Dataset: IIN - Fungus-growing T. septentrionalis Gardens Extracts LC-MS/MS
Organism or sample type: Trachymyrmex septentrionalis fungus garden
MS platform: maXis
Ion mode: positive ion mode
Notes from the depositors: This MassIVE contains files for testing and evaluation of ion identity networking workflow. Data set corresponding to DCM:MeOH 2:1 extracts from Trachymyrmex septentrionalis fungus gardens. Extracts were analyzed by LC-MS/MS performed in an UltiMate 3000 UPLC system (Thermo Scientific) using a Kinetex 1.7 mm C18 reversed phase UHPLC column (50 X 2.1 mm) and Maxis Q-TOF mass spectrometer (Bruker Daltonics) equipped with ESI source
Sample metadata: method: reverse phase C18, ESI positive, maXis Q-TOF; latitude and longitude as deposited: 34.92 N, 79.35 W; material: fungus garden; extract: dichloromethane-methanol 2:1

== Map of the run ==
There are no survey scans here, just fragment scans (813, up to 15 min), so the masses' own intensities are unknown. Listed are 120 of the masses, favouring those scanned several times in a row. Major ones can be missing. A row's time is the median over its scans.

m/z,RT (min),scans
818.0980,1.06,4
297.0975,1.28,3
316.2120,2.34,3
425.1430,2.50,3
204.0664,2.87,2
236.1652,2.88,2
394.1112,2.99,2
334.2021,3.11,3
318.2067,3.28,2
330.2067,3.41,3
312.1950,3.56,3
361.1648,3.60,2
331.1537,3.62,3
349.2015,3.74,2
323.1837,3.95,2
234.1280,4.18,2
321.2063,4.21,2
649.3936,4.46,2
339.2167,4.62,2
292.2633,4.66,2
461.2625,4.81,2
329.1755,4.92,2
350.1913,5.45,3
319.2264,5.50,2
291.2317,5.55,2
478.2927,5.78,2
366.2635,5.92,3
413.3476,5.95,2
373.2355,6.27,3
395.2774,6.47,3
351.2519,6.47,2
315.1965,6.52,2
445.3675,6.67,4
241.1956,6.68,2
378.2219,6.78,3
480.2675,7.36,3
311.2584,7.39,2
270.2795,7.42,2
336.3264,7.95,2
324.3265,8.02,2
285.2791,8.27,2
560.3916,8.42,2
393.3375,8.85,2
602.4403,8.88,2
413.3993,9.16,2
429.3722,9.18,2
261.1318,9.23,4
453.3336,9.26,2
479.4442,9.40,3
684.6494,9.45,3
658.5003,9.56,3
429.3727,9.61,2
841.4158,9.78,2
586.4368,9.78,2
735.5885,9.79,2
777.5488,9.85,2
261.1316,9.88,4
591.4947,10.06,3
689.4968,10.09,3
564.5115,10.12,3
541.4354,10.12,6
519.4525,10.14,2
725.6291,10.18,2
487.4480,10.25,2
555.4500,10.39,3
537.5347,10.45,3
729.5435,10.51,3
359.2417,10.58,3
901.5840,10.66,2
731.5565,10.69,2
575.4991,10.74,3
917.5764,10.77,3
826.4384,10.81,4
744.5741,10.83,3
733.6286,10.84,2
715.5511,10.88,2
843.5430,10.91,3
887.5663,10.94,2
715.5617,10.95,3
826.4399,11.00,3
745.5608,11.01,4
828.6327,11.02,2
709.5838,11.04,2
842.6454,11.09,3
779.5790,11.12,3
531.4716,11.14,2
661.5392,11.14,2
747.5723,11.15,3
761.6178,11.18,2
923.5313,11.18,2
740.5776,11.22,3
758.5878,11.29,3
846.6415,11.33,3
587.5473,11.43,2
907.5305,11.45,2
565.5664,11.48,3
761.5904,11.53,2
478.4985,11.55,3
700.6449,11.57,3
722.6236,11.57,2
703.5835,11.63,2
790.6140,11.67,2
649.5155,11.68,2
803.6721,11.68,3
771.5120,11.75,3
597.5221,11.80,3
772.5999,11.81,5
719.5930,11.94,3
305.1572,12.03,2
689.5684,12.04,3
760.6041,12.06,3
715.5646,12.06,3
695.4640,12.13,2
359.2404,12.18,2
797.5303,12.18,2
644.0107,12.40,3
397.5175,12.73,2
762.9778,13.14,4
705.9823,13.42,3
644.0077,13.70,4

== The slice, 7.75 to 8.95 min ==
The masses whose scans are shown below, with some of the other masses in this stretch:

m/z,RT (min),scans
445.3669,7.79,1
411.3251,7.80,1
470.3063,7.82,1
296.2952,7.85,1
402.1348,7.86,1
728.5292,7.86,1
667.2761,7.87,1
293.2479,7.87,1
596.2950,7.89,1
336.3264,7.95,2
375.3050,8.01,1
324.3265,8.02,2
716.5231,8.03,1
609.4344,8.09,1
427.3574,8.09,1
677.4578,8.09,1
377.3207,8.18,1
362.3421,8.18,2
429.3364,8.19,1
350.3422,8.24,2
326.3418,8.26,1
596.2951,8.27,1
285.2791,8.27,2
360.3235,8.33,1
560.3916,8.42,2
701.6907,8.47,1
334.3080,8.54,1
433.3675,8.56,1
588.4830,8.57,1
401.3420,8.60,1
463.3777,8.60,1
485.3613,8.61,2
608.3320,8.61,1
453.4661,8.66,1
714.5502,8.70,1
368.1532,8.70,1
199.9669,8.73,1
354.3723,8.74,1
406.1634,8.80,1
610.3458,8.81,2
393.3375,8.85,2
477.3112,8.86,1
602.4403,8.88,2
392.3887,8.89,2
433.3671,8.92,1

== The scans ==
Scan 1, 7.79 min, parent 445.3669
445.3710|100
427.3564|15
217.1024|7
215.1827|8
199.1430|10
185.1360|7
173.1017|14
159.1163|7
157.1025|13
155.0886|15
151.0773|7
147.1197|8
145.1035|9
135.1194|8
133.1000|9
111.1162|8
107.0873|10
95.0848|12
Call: Ion formula probably C29H49O3+.

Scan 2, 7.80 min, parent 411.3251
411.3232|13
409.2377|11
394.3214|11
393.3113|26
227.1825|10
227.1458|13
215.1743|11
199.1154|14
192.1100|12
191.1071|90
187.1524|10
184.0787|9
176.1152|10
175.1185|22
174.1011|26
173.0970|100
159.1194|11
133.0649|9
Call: Ion formula C28H43O2+; adduct and structure open.
Assigned peaks: 411.3232 = C28H43O2+ (precursor); 191.1071 = C12H15O2+; 173.0970 = C12H13O+; 133.0649 = C9H9O+

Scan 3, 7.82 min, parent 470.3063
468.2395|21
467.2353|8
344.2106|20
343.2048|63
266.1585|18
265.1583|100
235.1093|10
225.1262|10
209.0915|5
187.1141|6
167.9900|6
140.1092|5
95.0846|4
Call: Ion formula probably C32H40NO2+.
Assigned peaks: 343.2048 = C25H27O+; 265.1583 = C19H21O+; 225.1262 = C16H17O+; 95.0846 = C7H11+

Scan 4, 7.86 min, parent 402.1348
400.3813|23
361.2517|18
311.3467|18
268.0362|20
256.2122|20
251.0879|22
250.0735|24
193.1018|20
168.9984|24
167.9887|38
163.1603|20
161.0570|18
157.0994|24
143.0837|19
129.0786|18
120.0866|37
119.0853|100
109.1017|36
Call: Low-mass fragments fit 119.0853 C9H11+, 109.1017 C8H13+.

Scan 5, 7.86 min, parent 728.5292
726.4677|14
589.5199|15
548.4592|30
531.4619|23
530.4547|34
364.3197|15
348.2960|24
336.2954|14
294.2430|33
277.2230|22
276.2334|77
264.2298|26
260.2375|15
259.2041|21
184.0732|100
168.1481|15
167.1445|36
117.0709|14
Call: Low-mass fragments fit 117.0709 C9H9+.

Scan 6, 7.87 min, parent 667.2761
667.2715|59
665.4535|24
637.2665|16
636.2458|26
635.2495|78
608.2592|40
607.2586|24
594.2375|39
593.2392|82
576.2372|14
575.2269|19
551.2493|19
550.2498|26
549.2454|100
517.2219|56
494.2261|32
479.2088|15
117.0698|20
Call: Ion C37H39N4O8+, likely [M+H]+ of C37H38N4O8; structure open.
Assigned peaks: 667.2715 = C37H39N4O8+ (precursor); 637.2665 = C36H37N4O7+; 635.2495 = C36H35N4O7+; 607.2586 = C35H35N4O6+; 593.2392 = C34H33N4O6+; 575.2269 = C34H31N4O5+; 117.0698 = C9H9+

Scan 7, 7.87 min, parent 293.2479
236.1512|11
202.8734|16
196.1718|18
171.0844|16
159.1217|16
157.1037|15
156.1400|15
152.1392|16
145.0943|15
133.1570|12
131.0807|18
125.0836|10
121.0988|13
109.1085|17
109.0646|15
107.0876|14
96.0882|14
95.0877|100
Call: Ion formula C19H33O2+; adduct and structure open. This scan alone may not settle the call. Much of the strong signal is not assigned to this ion.

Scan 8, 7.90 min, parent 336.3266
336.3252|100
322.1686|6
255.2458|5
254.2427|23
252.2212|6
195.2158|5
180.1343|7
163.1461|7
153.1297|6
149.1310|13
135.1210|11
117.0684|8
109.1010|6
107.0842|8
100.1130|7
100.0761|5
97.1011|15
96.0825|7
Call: Ion formula probably C22H42NO+. This scan alone may not settle the call.

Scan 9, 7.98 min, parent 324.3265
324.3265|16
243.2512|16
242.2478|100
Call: Ion formula C21H42NO+; adduct and structure open.
Assigned peaks: 324.3265 = C21H42NO+ (precursor); 242.2478 = C15H32NO+
Ranked candidates for C21H41NO [M+H]+: N-cyclohexyl-2-propan-2-yldodecanamide, CCCCCCCCCCC(C(=O)NC1CCCCC1)C(C)C, p=8%; other, p=92%

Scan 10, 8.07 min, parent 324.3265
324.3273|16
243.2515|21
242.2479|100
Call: Ion formula C21H42NO+; adduct and structure open. This scan alone may not settle the call.
Assigned peaks: 324.3273 = C21H42NO+ (precursor); 242.2479 = C15H32NO+
Ranked candidates for C21H41NO [M+H]+: N-cyclohexyl-2-propan-2-yldodecanamide, CCCCCCCCCCC(C(=O)NC1CCCCC1)C(C)C, p=6%; other, p=94%

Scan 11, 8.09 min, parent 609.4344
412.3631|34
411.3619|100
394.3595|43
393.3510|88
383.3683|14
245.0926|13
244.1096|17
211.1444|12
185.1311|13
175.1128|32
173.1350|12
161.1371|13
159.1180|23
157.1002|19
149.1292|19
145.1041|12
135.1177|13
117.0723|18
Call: Ion formula C35H61O8+; adduct and structure open. Class: Steroids and steroid derivatives.
Assigned peaks: 411.3619 = C29H47O+; 383.3683 = C28H47+; 185.1311 = C14H17+; 175.1128 = C12H15O+; 159.1180 = C12H15+; 157.1002 = C12H13+; 135.1177 = C10H15+

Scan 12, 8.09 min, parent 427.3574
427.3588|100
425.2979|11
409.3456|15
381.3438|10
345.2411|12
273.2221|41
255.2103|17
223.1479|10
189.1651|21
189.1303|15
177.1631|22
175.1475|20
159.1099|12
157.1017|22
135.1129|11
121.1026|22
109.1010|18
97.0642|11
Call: Ion formula C29H47O2+; adduct and structure open.

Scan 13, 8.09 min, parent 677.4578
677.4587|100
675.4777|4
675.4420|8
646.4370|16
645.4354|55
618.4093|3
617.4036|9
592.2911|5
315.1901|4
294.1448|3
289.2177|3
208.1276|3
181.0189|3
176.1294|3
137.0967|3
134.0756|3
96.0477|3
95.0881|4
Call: Ion formula probably C37H66NaO9+.
Assigned peaks: 677.4587 = C37H66NaO9+ (precursor); 645.4354 = C36H62NaO8+; 617.4036 = C34H58NaO8+; 315.1901 = C18H28NaO3+; 289.2177 = C19H29O2+; 137.0967 = C9H13O+

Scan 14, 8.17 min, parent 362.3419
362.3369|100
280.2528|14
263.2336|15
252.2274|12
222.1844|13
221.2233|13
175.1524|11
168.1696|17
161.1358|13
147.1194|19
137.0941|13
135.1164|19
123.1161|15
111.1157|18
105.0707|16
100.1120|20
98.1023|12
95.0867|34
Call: Low-mass fragments fit 135.1164 C10H15+, 111.1157 C8H15+, 105.0707 C8H9+, 100.1120 C6H14N+, 95.0867 C7H11+.

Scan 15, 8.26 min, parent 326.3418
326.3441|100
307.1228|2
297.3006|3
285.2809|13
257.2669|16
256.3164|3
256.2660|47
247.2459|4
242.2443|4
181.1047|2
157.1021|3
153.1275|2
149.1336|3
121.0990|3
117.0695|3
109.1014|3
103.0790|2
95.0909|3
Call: Ion formula C21H44NO+; adduct and structure open.

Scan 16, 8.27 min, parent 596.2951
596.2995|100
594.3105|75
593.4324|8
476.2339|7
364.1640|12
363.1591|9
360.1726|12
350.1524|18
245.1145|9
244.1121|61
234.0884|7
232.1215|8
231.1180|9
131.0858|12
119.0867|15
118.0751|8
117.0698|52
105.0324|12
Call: Low-mass fragments fit 131.0858 C10H11+, 119.0867 C9H11+, 117.0698 C9H9+.

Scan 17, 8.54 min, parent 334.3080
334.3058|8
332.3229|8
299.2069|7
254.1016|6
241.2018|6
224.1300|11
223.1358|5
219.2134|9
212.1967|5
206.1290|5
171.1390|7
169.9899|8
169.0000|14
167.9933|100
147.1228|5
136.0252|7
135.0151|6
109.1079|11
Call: Ion formula probably C20H41NNaO+. This ion alone may not settle the call. Much of the strong signal is not assigned to this ion.

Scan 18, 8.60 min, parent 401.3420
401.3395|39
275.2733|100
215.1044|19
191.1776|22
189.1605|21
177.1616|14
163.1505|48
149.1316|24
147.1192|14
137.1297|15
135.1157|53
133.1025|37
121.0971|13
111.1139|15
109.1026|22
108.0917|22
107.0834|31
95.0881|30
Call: Ion formula C27H45O2+; adduct and structure open. This scan alone may not settle the call.

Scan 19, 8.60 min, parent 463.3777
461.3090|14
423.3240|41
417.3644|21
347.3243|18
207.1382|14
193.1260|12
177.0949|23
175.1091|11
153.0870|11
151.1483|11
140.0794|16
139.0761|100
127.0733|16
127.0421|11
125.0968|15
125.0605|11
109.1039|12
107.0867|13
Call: Ion formula probably C29H51O4+. Much of the strong signal is not assigned to this ion.

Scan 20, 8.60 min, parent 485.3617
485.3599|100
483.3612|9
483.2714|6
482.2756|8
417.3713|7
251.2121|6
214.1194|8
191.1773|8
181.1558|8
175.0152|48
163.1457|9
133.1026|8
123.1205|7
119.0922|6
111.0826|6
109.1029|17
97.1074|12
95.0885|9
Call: Ion formula probably C31H49O4+.

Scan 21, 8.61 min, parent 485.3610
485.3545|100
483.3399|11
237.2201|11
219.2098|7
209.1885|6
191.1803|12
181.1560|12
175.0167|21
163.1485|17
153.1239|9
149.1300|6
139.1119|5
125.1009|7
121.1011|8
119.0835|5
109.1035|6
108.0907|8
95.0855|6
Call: Low-mass fragments fit 163.1485 C12H19+, 121.1011 C9H13+, 95.0855 C7H11+.

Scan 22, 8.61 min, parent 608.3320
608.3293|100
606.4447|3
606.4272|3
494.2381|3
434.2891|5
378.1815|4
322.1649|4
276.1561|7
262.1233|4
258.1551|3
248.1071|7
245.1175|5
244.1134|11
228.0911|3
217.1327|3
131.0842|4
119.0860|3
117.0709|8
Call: Low-mass fragments fit 119.0860 C9H11+, 117.0709 C9H9+.

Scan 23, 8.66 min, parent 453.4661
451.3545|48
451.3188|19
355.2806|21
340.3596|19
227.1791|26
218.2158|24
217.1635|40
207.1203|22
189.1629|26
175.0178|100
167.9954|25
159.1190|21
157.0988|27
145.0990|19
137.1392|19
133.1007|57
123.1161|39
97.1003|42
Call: Ion formula probably C30H61O2+. Much of the strong signal is not assigned to this ion.

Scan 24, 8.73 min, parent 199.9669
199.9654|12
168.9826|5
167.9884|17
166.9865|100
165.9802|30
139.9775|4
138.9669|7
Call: Ion formula probably C7H6NS3+. This scan alone may not settle the call.

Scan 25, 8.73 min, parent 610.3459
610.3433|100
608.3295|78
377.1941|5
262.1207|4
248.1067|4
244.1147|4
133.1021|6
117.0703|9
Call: Low-mass fragments fit 133.1021 C10H13+, 117.0703 C9H9+.

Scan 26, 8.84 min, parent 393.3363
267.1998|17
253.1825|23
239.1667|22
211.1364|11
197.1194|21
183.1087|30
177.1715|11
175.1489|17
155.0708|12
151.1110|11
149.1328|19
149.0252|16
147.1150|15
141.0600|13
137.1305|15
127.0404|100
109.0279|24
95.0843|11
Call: Ion formula probably C25H45O3+.

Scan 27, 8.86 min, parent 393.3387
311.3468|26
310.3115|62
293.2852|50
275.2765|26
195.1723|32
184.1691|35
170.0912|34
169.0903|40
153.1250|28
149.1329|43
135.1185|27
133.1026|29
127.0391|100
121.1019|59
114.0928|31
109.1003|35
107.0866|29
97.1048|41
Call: Low-mass fragments fit 149.1329 C11H17+, 121.1019 C9H13+, 107.0866 C8H11+.

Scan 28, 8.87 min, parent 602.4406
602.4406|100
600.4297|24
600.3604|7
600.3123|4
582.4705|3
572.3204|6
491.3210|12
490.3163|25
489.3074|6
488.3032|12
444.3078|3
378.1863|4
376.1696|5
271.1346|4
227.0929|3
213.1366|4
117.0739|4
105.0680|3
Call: Ion formula probably C34H61NNaO6+. This scan alone may not settle the call.

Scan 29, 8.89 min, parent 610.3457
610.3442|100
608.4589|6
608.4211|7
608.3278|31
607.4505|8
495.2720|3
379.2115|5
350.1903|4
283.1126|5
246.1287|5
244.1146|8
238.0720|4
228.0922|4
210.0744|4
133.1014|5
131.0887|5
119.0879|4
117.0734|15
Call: Low-mass fragments fit 133.1014 C10H13+.

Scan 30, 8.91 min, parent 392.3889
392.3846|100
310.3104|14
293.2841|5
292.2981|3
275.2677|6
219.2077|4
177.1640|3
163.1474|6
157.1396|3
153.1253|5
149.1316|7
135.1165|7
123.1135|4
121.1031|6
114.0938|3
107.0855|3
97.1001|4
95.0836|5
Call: Ion formula probably C26H50NO+. This scan alone may not settle the call.

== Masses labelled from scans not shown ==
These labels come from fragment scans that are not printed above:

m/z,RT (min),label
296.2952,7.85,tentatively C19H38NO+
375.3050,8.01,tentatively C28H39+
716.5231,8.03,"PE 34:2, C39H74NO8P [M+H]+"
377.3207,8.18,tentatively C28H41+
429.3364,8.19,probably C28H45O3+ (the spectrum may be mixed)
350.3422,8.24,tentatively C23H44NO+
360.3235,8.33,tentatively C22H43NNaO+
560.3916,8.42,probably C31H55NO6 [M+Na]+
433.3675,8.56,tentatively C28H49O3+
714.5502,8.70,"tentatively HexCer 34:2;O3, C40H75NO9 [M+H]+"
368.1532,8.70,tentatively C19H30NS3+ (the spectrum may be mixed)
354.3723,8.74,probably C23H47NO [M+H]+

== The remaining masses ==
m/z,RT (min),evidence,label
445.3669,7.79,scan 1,tentatively C29H49O3+
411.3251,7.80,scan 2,C28H43O2+
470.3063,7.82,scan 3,tentatively C32H40NO2+
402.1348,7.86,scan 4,not assigned
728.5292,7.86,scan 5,not assigned
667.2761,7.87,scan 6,probably C37H38N4O8 [M+H]+
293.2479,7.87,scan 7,probably C19H33O2+ (the spectrum may be mixed)
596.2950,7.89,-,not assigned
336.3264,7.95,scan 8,tentatively C22H42NO+
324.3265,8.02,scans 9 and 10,C21H42NO+
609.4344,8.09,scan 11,C35H61O8+
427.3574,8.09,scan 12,probably C29H47O2+
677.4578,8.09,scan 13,tentatively C37H66NaO9+
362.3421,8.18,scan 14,not assigned
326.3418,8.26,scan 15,probably C21H44NO+
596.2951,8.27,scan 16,not assigned
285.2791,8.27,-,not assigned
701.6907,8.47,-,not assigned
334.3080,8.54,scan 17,tentatively C20H41NNaO+ (the spectrum may be mixed)
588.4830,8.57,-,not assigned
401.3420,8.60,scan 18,probably C27H45O2+
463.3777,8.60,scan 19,tentatively C29H51O4+ (the spectrum may be mixed)
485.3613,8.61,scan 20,tentatively C31H49O4+
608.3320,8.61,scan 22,not assigned
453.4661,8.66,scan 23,tentatively C30H61O2+ (the spectrum may be mixed)
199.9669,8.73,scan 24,tentatively C7H6NS3+
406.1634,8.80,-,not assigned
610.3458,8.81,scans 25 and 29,not assigned
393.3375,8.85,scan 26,tentatively C25H45O3+
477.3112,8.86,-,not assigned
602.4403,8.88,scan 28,tentatively C34H61NNaO6+
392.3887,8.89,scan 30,tentatively C26H50NO+
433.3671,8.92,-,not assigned